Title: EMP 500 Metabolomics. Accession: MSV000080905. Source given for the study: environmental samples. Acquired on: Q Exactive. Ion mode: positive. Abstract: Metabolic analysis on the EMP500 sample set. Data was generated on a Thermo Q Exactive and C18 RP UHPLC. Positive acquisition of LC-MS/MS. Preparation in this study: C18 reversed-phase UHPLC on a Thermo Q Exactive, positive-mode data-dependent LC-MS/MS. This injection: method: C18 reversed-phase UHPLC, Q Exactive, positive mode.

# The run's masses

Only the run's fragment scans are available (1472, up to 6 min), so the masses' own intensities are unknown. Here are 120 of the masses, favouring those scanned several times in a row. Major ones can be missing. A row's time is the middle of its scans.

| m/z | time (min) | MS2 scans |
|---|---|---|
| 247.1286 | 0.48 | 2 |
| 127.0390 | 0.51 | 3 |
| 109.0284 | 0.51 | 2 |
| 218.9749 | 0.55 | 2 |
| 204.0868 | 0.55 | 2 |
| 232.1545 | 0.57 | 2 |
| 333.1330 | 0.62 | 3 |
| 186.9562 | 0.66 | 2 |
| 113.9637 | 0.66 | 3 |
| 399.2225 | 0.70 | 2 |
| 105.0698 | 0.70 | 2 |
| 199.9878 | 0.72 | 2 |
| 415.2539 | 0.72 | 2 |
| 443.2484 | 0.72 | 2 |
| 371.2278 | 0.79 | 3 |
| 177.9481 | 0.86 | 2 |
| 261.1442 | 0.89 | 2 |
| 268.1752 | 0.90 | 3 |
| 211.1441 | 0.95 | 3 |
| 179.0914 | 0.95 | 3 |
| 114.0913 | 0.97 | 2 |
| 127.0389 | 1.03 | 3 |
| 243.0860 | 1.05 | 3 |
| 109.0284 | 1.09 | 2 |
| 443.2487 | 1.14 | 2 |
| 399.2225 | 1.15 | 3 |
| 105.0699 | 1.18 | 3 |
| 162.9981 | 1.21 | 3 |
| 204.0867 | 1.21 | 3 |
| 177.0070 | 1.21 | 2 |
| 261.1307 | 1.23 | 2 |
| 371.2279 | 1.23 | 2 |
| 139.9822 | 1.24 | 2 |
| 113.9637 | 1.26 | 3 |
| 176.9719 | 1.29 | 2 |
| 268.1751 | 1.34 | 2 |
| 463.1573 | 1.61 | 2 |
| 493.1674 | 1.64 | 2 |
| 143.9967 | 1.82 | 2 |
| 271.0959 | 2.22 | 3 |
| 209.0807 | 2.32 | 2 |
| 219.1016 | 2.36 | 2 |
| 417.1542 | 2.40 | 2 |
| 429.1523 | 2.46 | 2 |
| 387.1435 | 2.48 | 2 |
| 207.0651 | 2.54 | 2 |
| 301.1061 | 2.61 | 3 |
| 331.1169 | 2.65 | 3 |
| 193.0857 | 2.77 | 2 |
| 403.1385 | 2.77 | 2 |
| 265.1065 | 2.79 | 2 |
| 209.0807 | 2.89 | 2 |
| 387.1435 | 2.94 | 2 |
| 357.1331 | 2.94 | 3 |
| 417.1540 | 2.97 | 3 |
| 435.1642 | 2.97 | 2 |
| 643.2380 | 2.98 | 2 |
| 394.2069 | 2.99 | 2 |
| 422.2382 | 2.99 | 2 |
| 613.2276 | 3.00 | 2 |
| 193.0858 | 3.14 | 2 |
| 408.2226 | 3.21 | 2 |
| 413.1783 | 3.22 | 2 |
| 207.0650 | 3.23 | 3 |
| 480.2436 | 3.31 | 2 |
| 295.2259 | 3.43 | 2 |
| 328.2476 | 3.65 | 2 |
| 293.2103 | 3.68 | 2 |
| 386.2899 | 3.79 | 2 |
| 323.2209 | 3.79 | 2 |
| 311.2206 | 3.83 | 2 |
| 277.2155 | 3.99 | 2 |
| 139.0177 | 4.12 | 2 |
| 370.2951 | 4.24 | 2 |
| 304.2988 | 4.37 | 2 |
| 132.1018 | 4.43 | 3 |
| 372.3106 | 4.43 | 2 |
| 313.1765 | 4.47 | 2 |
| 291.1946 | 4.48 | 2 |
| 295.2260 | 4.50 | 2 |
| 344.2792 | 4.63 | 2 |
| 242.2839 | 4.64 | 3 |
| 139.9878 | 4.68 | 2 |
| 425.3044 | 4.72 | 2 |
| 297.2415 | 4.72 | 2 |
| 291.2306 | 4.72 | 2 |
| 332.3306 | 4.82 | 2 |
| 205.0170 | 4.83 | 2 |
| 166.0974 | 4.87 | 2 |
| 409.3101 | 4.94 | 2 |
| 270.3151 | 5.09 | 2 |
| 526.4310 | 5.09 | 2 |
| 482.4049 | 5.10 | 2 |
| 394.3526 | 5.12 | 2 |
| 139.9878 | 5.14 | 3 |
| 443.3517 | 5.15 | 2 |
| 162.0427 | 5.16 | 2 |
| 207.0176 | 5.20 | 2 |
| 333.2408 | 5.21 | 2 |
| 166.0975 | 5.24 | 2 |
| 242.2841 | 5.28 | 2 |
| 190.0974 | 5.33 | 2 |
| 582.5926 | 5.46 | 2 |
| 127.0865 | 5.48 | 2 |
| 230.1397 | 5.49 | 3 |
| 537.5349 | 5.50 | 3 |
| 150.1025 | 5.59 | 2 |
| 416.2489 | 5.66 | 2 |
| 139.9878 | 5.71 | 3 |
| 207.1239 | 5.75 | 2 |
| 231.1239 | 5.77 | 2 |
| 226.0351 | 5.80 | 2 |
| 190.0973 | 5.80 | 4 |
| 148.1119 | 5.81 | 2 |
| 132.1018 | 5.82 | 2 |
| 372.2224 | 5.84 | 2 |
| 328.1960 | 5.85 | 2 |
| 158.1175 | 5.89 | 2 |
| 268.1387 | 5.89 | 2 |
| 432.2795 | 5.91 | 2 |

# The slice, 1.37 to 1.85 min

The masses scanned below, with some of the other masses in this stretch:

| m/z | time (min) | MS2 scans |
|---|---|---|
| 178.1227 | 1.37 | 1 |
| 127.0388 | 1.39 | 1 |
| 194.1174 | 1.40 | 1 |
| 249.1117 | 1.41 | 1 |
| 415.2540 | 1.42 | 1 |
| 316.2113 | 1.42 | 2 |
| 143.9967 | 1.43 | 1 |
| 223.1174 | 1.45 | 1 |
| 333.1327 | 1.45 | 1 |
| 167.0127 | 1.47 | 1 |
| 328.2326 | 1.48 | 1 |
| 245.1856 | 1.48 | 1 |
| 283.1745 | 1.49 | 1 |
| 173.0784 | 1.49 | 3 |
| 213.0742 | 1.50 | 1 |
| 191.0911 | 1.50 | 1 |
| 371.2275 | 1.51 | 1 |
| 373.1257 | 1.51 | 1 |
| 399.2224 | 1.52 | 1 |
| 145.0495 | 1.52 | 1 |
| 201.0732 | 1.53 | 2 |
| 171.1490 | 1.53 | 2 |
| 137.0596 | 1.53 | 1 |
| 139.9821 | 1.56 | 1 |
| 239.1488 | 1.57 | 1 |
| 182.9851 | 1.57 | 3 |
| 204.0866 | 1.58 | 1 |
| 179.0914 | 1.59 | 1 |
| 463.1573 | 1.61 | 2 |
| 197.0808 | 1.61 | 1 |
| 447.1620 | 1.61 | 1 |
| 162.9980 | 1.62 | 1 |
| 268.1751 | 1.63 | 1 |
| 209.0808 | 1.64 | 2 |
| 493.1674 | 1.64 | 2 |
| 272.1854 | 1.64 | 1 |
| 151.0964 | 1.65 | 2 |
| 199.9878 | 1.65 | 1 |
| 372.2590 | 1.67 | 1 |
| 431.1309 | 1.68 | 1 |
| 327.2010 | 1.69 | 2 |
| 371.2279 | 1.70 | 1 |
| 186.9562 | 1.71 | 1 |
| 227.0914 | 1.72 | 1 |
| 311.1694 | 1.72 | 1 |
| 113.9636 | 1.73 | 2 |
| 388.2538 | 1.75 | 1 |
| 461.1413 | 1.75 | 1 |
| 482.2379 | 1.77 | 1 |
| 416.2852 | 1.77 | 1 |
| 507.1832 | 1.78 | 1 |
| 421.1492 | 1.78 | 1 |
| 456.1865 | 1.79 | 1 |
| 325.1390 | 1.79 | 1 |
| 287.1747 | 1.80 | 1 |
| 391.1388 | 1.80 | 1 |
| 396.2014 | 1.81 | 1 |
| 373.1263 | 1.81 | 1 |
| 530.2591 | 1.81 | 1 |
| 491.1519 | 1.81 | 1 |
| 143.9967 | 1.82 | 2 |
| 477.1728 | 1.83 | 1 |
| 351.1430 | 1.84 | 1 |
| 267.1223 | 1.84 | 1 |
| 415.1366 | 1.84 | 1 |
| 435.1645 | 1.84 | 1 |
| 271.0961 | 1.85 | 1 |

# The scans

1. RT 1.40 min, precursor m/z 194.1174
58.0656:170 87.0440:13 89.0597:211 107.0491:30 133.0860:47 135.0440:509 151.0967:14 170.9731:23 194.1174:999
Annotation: Composition C11H16NO2+; not identified further. (p = 1.00).
Peak formulas, by exact mass:
194.1174: C11H16NO2+ (precursor)
135.0440: C8H7O2+ (loss of C3H9N)
107.0491: C7H7O+ (loss of C4H9NO)
58.0656: C3H8N+
Candidates for C11H16NO2 [M]+, with the chance of each:
(4-carboxyphenyl)methyl-trimethylazanium, C[N+](C)(C)Cc1ccc(C(=O)O)cc1: 0.24
something else: 0.76

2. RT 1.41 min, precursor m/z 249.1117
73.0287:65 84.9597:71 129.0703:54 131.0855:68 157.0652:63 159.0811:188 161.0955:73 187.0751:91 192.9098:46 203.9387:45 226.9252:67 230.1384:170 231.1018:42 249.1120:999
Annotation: Composition C14H17O4+; not identified further. (p = 0.94).
Peak formulas, by exact mass:
249.1120: C14H17O4+ (precursor)
231.1018: C14H15O3+ (loss of H2O)
187.0751: C12H11O2+ (loss of C2H6O2)
161.0955: C11H13O+ (loss of C3H4O3)
159.0811: C11H11O+ (loss of C3H6O3)
157.0652: C11H9O+ (loss of C3H8O3)
131.0855: C10H11+
129.0703: C10H9+
73.0287: C3H5O2+
Candidates for C14H16O4 [M+H]+, with the chance of each:
COC(=O)C1(C)CCc2cc(OC)ccc2C1=O: 0.24
COC(=O)C1(C)CCc2ccc(OC)cc2C1=O: 0.06
dimethyl 1-(4-methylphenyl)cyclopropane-1,2-dicarboxylate, COC(=O)C1CC1(C(=O)OC)c1ccc(C)cc1: 0.03
something else: 0.67

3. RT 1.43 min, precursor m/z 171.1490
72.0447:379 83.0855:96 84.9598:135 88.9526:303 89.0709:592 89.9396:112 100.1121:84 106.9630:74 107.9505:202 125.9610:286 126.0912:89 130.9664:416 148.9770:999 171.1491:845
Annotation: Likely formula C9H18N2O ([M+H]+, ion C9H19N2O+). Some main peaks are unassigned, so the spectrum may be mixed.

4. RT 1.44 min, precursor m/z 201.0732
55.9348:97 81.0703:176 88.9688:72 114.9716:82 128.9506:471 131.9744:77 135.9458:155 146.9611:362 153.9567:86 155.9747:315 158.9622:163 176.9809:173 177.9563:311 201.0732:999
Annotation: Likely inorganic or metal-containing ion. (p = 0.80)

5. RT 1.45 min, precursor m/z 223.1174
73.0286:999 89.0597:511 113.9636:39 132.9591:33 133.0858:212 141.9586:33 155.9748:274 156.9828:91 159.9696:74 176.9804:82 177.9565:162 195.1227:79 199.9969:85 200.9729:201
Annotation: Likely 2-[2-[2-(2-hydroxyethoxy)ethoxy]ethoxy]ethyl formate, O=COCCOCCOCCOCCO (C9H18O6, [M+H]+). (p = 0.76). Likely class: Carboxylic acids and derivatives.
Peak formulas, by exact mass:
195.1227: C8H19O5+ (loss of CO)
133.0858: C6H13O3+ (loss of C3H6O3)
89.0597: C4H9O2+
73.0286: C3H5O2+
Candidates for C9H18O6 [M+H]+, with the chance of each:
2-[2-[2-(2-hydroxyethoxy)ethoxy]ethoxy]ethyl formate, O=COCCOCCOCCOCCO: 0.76
something else: 0.24

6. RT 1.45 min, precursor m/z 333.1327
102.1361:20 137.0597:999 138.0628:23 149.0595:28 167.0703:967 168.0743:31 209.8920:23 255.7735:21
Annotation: Composition C18H21O6+; not identified further. (p = 1.00).
Peak formulas, by exact mass:
167.0703: C9H11O3+
137.0597: C8H9O2+

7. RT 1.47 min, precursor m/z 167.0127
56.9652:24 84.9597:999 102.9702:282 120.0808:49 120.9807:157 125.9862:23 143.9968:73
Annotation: Likely inorganic or metal-containing ion. (p = 0.80)

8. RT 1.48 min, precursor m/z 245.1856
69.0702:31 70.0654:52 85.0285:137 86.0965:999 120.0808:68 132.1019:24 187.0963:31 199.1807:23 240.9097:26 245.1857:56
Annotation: C12H24N2O3, seen as [M+H]+. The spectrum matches Leucylleucine, CC(C)CC(N)C(=O)NC(CC(C)C)C(=O)O (MSI level 2). The spectrum does not separate it from H-Leu-Ile-OH (CCC(C)C(NC(=O)C(N)CC(C)C)C(=O)O). Compound class: Organic acids and derivatives > Carboxylic acids and derivatives.
Peak formulas, by exact mass:
245.1857: C12H25N2O3+ (precursor)
199.1807: C11H23N2O+ (loss of CH2O2)
132.1019: C6H14NO2+
120.0808: C8H10N+
86.0965: C5H12N+
70.0654: C4H8N+

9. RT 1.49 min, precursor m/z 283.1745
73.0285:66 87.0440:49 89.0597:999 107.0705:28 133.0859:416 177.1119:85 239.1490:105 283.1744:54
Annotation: Neutral formula C12H26O7 ([M+H]+); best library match Hexaethylene glycol, SMILES OCCOCCOCCOCCOCCOCCO. Class: Organic oxygen compounds > Organooxygen compounds.
Peak formulas, by exact mass:
283.1744: C12H27O7+ (precursor)
239.1490: C10H23O6+ (loss of C2H4O)
177.1119: C8H17O4+
133.0859: C6H13O3+
89.0597: C4H9O2+
87.0440: C4H7O2+

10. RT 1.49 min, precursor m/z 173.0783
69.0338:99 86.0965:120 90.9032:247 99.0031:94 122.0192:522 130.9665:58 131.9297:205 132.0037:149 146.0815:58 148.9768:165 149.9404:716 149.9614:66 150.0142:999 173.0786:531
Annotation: Not annotated.

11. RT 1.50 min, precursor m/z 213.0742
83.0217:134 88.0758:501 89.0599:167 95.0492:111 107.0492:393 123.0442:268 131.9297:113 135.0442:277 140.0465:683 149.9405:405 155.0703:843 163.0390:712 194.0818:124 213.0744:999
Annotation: Likely formula C10H12O5 ([M+H]+, ion C10H13O5+). (p = 0.94).
Peak formulas, by exact mass:
213.0744: C10H13O5+ (precursor)
163.0390: C9H7O3+
155.0703: C8H11O3+ (loss of C2H2O2)
140.0465: C7H8O3+•
135.0442: C8H7O2+ (loss of C2H6O3)
123.0442: C7H7O2+ (loss of C3H6O3)
107.0492: C7H7O+
95.0492: C6H7O+
89.0599: C4H9O2+
Candidates for C10H12O5 [M+H]+, with the chance of each:
Danielone, COc1cc(C(=O)CO)cc(OC)c1O: 0.52
2-hydroxy-1-(3-hydroxy-2,4-dimethoxyphenyl)ethanone, COc1ccc(C(=O)CO)c(OC)c1O: 0.03
something else: 0.45

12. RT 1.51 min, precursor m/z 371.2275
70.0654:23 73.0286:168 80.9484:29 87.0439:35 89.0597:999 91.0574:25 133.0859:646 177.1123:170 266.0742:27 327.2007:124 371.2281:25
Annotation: Tentatively Octaethylene glycol, OCCOCCOCCOCCOCCOCCOCCOCCO (C16H34O9, [M+H]+). (p = 0.66).
Peak formulas, by exact mass:
371.2281: C16H35O9+ (precursor)
327.2007: C14H31O8+ (loss of C2H4O)
177.1123: C8H17O4+
133.0859: C6H13O3+
89.0597: C4H9O2+
73.0286: C3H5O2+
Candidates for C16H34O9 [M+H]+, with the chance of each:
Octaethylene glycol, OCCOCCOCCOCCOCCOCCOCCOCCO: 0.66
something else: 0.34

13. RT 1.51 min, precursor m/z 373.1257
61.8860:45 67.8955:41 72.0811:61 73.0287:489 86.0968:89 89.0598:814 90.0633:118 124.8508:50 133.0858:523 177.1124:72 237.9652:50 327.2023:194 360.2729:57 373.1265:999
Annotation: Low-mass fragments fit 89.0598 C4H9O2+, 86.0968 C5H12N+, 73.0287 C3H5O2+, 72.0811 C4H10N+. Often a marker: 89.0598 (polyethylene glycol unit); isomers are possible.

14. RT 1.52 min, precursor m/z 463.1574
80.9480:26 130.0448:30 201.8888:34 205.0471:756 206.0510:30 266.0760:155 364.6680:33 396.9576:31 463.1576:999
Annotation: Tentatively COc1cc(C(O)C(CO)Oc2c(OC)cc(C(O)C(O)CO)cc2OC)ccc1O (C21H28O10, [M+Na]+). (p = 0.58).
Peak formulas, by exact mass:
463.1576: C21H28NaO10+ (precursor)
266.0760: C11H15NaO6+•
205.0471: C9H10NaO4+
Candidates for C21H28O10 [M+Na]+, with the chance of each:
COc1cc(C(O)C(CO)Oc2c(OC)cc(C(O)C(O)CO)cc2OC)ccc1O: 0.58
something else: 0.42

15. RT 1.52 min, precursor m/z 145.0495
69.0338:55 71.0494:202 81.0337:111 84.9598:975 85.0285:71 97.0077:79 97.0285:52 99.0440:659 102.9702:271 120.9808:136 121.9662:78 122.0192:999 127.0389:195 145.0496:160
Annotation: Best ion formula, uncertain: C6H9O4+. Some main peaks are unassigned, so the spectrum may be mixed.

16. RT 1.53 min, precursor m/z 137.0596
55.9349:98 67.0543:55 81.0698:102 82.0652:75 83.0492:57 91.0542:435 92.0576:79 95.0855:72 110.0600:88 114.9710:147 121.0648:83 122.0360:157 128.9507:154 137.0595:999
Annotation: Likely formula C8H8O2 ([M+H]+, ion C8H9O2+). (p = 0.74).
Peak formulas, by exact mass:
137.0595: C8H9O2+ (precursor)
122.0360: C7H6O2+•
91.0542: C7H7+ (loss of CH2O2)
83.0492: C5H7O+ (loss of C3H2O)
81.0698: C6H9+ (loss of C2O2)
67.0543: C5H7+ (loss of C3H2O2)
Candidates for C8H8O2 [M+H]+, with the chance of each:
4-ethylcyclohexa-3,5-diene-1,2-dione, CCC1=CC(=O)C(=O)C=C1: 0.05
3-ethylcyclohexa-3,5-diene-1,2-dione, CCC1=CC=CC(=O)C1=O: 0.05
2,6-Dimethylbenzoquinone, CC1=CC(=O)C=C(C)C1=O: 0.04
something else: 0.86

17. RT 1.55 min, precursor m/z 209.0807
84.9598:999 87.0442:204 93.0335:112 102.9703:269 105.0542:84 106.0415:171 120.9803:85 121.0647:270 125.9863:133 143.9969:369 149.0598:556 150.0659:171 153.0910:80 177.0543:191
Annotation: Composition C11H13O4+; not identified further. Some main peaks are unassigned, so the spectrum may be mixed.

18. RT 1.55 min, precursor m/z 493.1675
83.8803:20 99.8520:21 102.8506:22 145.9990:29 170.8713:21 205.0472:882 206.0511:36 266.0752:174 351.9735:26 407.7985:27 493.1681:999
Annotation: Likely formula C22H30O11 ([M+Na]+, ion C22H30NaO11+). (p = 0.95).
Peak formulas, by exact mass:
493.1681: C22H30NaO11+ (precursor)
266.0752: C11H15NaO6+•
205.0472: C9H10NaO4+
Candidates for C22H30O11 [M+Na]+, with the chance of each:
COc1cc(C(O)C(CO)Oc2c(OC)cc(C(O)C(O)CO)cc2OC)cc(OC)c1O (in silico): 0.18
something else: 0.82

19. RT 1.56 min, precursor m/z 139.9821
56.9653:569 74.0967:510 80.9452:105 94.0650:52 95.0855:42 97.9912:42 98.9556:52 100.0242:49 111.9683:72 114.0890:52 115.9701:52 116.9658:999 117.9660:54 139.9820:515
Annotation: Likely inorganic or metal-containing ion. (p = 0.80)

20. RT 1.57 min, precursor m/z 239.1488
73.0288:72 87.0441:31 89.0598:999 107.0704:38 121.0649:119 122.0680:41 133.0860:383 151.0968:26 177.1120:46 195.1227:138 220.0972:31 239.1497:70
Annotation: Tentatively pentaethylene glycol, OCCOCCOCCOCCOCCO (C10H22O6, [M+H]+). (p = 0.53). Likely class: Organooxygen compounds.
Peak formulas, by exact mass:
239.1497: C10H23O6+ (precursor)
195.1227: C8H19O5+ (loss of C2H4O)
177.1120: C8H17O4+ (loss of C2H6O2)
133.0860: C6H13O3+
121.0649: C8H9O+
89.0598: C4H9O2+
73.0288: C3H5O2+
Candidates for C10H22O6 [M+H]+, with the chance of each:
pentaethylene glycol, OCCOCCOCCOCCOCCO: 0.53
something else: 0.47

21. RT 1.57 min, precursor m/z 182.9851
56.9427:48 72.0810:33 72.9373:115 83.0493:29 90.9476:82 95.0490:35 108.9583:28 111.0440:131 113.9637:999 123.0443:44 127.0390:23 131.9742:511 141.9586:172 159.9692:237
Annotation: Likely inorganic or metal-containing ion. (p = 0.80)

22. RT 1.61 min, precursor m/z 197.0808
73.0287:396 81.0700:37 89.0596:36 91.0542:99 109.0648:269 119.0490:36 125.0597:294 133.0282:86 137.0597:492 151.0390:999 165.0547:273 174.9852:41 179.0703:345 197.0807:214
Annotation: Likely formula C10H12O4 ([M+H]+, ion C10H13O4+). (p = 0.94). Likely class: Organooxygen compounds.
Peak formulas, by exact mass:
197.0807: C10H13O4+ (precursor)
179.0703: C10H11O3+ (loss of H2O)
165.0547: C9H9O3+ (loss of CH4O)
151.0390: C8H7O3+ (loss of C2H6O)
137.0597: C8H9O2+ (loss of C2H4O2)
133.0282: C8H5O2+
125.0597: C7H9O2+ (loss of C3H4O2)
109.0648: C7H9O+ (loss of C3H4O3)
91.0542: C7H7+
73.0287: C3H5O2+
Candidates for C10H12O4 [M+H]+, with the chance of each:
beta-Hydroxypropiovanillone, COc1cc(C(=O)CCO)ccc1O: 0.12
something else: 0.88

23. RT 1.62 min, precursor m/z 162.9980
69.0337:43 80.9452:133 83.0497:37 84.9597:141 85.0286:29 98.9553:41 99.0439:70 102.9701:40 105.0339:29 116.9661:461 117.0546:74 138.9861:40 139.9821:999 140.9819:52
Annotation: Likely inorganic or metal-containing ion. A better scan would help confirm this. (p = 0.78)

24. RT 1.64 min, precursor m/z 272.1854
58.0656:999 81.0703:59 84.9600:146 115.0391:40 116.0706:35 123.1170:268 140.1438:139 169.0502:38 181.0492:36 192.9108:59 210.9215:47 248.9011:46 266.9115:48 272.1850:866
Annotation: Likely formula C14H25NO4 ([M+H]+, ion C14H26NO4+). (p = 0.95). Likely class: Fatty Acyls.
Peak formulas, by exact mass:
272.1850: C14H26NO4+ (precursor)
140.1438: C9H18N+
123.1170: C9H15+
115.0391: C5H7O3+
81.0703: C6H9+
58.0656: C3H8N+
Candidates for C14H25NO4 [M+H]+, with the chance of each:
COC(=O)CCC(=O)OC1CC(C)(C)NC(C)(C)C1: 0.25
CC1(C)CC(OC(=O)CCCC(=O)O)CC(C)(C)N1: 0.23
CC(CC(=O)OC1CC(C)(C)NC(C)(C)C1)C(=O)O: 0.04
something else: 0.48

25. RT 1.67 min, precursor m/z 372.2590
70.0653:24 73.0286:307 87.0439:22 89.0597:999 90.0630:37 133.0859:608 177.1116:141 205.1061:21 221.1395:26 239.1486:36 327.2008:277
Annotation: Likely formula C16H34O8 ([M+NH4]+, ion C16H38NO8+). (p = 0.96). Likely class: Organooxygen compounds.
Peak formulas, by exact mass:
327.2008: C14H31O8+ (loss of C2H7N)
177.1116: C8H17O4+
133.0859: C6H13O3+
89.0597: C4H9O2+
73.0286: C3H5O2+

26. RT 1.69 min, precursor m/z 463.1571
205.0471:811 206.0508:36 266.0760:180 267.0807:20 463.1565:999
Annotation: Tentatively COc1cc(C(O)C(CO)Oc2c(OC)cc(C(O)C(O)CO)cc2OC)ccc1O (C21H28O10, [M+Na]+). (p = 0.60).
Peak formulas, by exact mass:
463.1565: C21H28NaO10+ (precursor)
266.0760: C11H15NaO6+•
205.0471: C9H10NaO4+
Candidates for C21H28O10 [M+Na]+, with the chance of each:
COc1cc(C(O)C(CO)Oc2c(OC)cc(C(O)C(O)CO)cc2OC)ccc1O: 0.60
something else: 0.40

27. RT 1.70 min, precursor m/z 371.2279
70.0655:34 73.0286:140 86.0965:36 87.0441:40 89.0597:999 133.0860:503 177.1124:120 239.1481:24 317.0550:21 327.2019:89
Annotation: Tentatively Octaethylene glycol, OCCOCCOCCOCCOCCOCCOCCOCCO (C16H34O9, [M+H]+). (p = 0.66).
Peak formulas, by exact mass:
327.2019: C14H31O8+ (loss of C2H4O)
177.1124: C8H17O4+
133.0860: C6H13O3+
89.0597: C4H9O2+
87.0441: C4H7O2+
73.0286: C3H5O2+
Candidates for C16H34O9 [M+H]+, with the chance of each:
Octaethylene glycol, OCCOCCOCCOCCOCCOCCOCCOCCO: 0.66
something else: 0.34

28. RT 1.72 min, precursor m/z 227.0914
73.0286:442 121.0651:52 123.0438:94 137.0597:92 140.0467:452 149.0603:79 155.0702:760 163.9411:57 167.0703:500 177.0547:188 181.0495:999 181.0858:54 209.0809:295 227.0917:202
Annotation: Likely COc1cc(C(=O)CCO)cc(OC)c1O (C11H14O5, [M+H]+). (p = 0.72). Likely class: Organooxygen compounds.
Peak formulas, by exact mass:
227.0917: C11H15O5+ (precursor)
209.0809: C11H13O4+ (loss of H2O)
181.0858: C10H13O3+ (loss of CH2O2)
181.0495: C9H9O4+ (loss of C2H6O)
177.0547: C10H9O3+
167.0703: C9H11O3+ (loss of C2H4O2)
155.0702: C8H11O3+ (loss of C3H4O2)
149.0603: C9H9O2+ (loss of C2H6O3)
140.0467: C7H8O3+•
137.0597: C8H9O2+ (loss of C3H6O3)
123.0438: C7H7O2+
121.0651: C8H9O+
73.0286: C3H5O2+
Candidates for C11H14O5 [M+H]+, with the chance of each:
COc1cc(C(=O)CCO)cc(OC)c1O: 0.72
something else: 0.28

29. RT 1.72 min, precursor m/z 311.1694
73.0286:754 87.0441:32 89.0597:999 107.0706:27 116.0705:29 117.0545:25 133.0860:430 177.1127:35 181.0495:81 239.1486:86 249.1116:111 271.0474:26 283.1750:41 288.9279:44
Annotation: Likely O=COCCOCCOCCOCCOCCOCCO (C13H26O8, [M+H]+). (p = 0.71). Likely class: Carboxylic acids and derivatives.
Peak formulas, by exact mass:
283.1750: C12H27O7+ (loss of CO)
239.1486: C10H23O6+ (loss of C3H4O2)
133.0860: C6H13O3+
89.0597: C4H9O2+
73.0286: C3H5O2+
Candidates for C13H26O8 [M+H]+, with the chance of each:
O=COCCOCCOCCOCCOCCOCCO: 0.71
O=C(O)CCOCCOCCOCCOCCOCCO: 0.03
something else: 0.26

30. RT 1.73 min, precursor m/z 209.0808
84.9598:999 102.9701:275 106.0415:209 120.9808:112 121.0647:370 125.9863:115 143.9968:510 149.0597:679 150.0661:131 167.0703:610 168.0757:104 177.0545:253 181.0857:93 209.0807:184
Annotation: Composition C11H13O4+; not identified further.

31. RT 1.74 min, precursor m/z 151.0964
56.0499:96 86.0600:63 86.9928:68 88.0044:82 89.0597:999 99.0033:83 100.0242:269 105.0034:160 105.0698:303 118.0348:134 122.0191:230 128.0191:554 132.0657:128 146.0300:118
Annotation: Likely Triethylene glycol, OCCOCCOCCO (C6H14O4, [M+H]+). Some main peaks are unassigned, so the spectrum may be mixed.

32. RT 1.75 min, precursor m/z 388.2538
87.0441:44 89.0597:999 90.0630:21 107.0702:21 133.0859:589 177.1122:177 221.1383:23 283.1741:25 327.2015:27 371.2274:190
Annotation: Best structure, with high confidence: Octaethylene glycol, OCCOCCOCCOCCOCCOCCOCCOCCO (C16H34O9, [M+NH4]+). (p = 0.91). Likely class: Organooxygen compounds.
Peak formulas, by exact mass:
371.2274: C16H35O9+ (loss of NH3)
177.1122: C8H17O4+
133.0859: C6H13O3+
89.0597: C4H9O2+
87.0441: C4H7O2+
Candidates for C16H34O9 [M+NH4]+, with the chance of each:
Octaethylene glycol, OCCOCCOCCOCCOCCOCCOCCOCCO: 0.91
something else: 0.09

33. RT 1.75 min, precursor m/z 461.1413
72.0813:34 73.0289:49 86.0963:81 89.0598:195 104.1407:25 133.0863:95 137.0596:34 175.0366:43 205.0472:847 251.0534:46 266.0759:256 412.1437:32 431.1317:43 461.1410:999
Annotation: Likely formula C21H26O10 ([M+Na]+, ion C21H26NaO10+). (p = 0.83).
Peak formulas, by exact mass:
461.1410: C21H26NaO10+ (precursor)
431.1317: C20H24NaO9+ (loss of CH2O)
266.0759: C11H15NaO6+•
205.0472: C9H10NaO4+
175.0366: C8H8NaO3+
137.0596: C8H9O2+
133.0863: C6H13O3+
89.0598: C4H9O2+
73.0289: C3H5O2+
Candidates for C21H26O10 [M+Na]+, with the chance of each:
COc1cc(C(=O)C(CO)Oc2c(OC)cc(C(O)C(O)CO)cc2OC)ccc1O (in silico): 0.23
something else: 0.77

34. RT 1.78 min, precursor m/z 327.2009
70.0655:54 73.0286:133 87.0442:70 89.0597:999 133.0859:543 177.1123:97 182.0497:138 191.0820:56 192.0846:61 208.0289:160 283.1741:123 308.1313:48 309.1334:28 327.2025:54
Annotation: [M+H]+ of C14H30O8: heptaethylene glycol, OCCOCCOCCOCCOCCOCCOCCO, or an isomer much like it. (p = 0.92). Likely class: Organooxygen compounds.
Peak formulas, by exact mass:
327.2025: C14H31O8+ (precursor)
283.1741: C12H27O7+ (loss of C2H4O)
177.1123: C8H17O4+
133.0859: C6H13O3+
89.0597: C4H9O2+
87.0442: C4H7O2+
73.0286: C3H5O2+
Candidates for C14H30O8 [M+H]+, with the chance of each:
heptaethylene glycol, OCCOCCOCCOCCOCCOCCOCCO: 0.47
something else: 0.53

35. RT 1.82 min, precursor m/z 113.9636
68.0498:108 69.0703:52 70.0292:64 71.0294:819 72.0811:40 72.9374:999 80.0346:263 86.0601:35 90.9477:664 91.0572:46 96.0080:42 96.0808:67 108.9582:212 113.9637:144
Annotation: Reads as iron adduct ion (FeC2H4NO+). (p = 0.97)

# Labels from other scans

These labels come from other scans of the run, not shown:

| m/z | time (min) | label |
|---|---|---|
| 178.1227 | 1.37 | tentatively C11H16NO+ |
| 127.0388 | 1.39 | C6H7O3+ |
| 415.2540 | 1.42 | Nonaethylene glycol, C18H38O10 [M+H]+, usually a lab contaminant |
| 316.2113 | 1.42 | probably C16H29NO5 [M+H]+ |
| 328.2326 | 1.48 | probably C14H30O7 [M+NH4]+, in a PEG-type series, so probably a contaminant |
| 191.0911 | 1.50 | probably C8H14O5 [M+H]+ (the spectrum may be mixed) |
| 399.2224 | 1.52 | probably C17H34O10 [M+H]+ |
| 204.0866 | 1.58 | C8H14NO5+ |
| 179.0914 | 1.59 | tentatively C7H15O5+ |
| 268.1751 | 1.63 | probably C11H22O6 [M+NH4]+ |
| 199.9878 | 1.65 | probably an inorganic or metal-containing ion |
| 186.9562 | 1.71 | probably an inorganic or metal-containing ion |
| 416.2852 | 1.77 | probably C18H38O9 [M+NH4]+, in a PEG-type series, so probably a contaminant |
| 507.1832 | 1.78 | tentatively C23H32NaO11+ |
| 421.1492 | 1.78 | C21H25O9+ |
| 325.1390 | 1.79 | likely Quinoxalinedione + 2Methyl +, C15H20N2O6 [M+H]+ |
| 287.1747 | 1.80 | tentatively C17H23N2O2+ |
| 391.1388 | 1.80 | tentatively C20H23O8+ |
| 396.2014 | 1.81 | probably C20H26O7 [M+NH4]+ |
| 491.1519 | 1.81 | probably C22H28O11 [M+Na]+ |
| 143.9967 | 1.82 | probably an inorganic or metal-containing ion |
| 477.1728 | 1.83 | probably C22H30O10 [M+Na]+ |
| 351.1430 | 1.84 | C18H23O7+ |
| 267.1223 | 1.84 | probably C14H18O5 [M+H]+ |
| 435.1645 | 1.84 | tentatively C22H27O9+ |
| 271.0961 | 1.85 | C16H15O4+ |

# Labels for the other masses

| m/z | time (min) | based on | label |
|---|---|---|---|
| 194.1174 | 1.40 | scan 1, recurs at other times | C11H16NO2+ (perhaps background, or a peak's tail) |
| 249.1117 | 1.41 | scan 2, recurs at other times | C14H17O4+ (perhaps background, or a peak's tail) |
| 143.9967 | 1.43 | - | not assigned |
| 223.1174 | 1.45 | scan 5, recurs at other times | likely 2-[2-[2-(2-hydroxyethoxy)ethoxy]ethoxy]ethyl formate, C9H18O6 [M+H]+, usually a lab contaminant (perhaps background, or a peak's tail) |
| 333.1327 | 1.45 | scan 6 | C18H21O6+ |
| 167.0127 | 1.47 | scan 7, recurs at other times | probably an inorganic or metal-containing ion (perhaps background, or a peak's tail) |
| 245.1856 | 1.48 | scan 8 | putatively Leucylleucine or an isomer, C12H24N2O3 [M+H]+ |
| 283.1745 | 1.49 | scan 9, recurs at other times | putatively Hexaethylene glycol, C12H26O7 [M+H]+, usually a lab contaminant (perhaps background, or a peak's tail) |
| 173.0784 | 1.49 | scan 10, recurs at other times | not assigned (perhaps background, or a peak's tail) |
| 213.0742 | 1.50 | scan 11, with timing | probably C10H12O5 [M+H]+, though it may just be [M+Na]+ of the molecule that gives 191.0911 (C8H14O5) |
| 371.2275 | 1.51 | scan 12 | tentatively Octaethylene glycol, C16H34O9 [M+H]+, usually a lab contaminant |
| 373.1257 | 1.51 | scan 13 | not assigned |
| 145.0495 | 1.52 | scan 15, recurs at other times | tentatively C6H9O4+ (the spectrum may be mixed) (perhaps background, or a peak's tail) |
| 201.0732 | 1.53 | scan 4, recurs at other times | probably an inorganic or metal-containing ion (perhaps background, or a peak's tail) |
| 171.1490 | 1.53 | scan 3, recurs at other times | probably C9H18N2O [M+H]+ (the spectrum may be mixed) (perhaps background, or a peak's tail) |
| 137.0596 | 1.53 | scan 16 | probably C8H8O2 [M+H]+ |
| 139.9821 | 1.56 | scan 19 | probably an inorganic or metal-containing ion |
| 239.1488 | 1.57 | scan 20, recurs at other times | tentatively pentaethylene glycol, C10H22O6 [M+H]+, usually a lab contaminant (perhaps background, or a peak's tail) |
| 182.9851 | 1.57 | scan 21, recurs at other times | probably an inorganic or metal-containing ion (perhaps background, or a peak's tail) |
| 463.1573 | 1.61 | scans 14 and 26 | tentatively COc1cc(C(O)C(CO)Oc2c(OC)cc(C(O)C(O)CO)cc2OC)ccc1O, C21H28O10 [M+Na]+ |
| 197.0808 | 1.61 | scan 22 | probably C10H12O4 [M+H]+ |
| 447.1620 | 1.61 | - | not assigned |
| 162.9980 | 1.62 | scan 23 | probably an inorganic or metal-containing ion |
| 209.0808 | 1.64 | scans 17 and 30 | probably C11H13O4+ (the spectrum may be mixed) |
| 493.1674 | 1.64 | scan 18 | probably C22H30O11 [M+Na]+ |
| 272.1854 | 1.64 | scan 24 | probably C14H25NO4 [M+H]+ |
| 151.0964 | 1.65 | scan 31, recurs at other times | likely Triethylene glycol, C6H14O4 [M+H]+ (the spectrum may be mixed), usually a lab contaminant (perhaps background, or a peak's tail) |
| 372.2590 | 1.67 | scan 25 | probably C16H34O8 [M+NH4]+, in a PEG-type series, so probably a contaminant |
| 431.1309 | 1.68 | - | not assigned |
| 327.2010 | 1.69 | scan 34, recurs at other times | heptaethylene glycol or an isomer, C14H30O8 [M+H]+, usually a lab contaminant (perhaps background, or a peak's tail) |
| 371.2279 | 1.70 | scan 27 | tentatively Octaethylene glycol, C16H34O9 [M+H]+, usually a lab contaminant |
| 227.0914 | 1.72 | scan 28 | likely COc1cc(C(=O)CCO)cc(OC)c1O, C11H14O5 [M+H]+ |
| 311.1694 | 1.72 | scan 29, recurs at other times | likely O=COCCOCCOCCOCCOCCOCCO, C13H26O8 [M+H]+, usually a lab contaminant (perhaps background, or a peak's tail) |
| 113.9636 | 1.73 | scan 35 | probably an iron adduct ion |
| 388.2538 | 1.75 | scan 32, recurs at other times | Octaethylene glycol, C16H34O9 [M+NH4]+, usually a lab contaminant (perhaps background, or a peak's tail) |
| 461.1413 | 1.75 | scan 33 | probably C21H26O10 [M+Na]+ |
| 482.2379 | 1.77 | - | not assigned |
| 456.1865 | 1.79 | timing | probably [M+NH4]+ of the molecule that gives 461.1413 (C21H26O10) |
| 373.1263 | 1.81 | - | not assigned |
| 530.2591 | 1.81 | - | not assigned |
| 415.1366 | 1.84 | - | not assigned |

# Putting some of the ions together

- At 1.75 min, 2 masses probably come from one molecule, C21H26O10: 461.1413 [M+Na]+ and 456.1865 [M+NH4]+.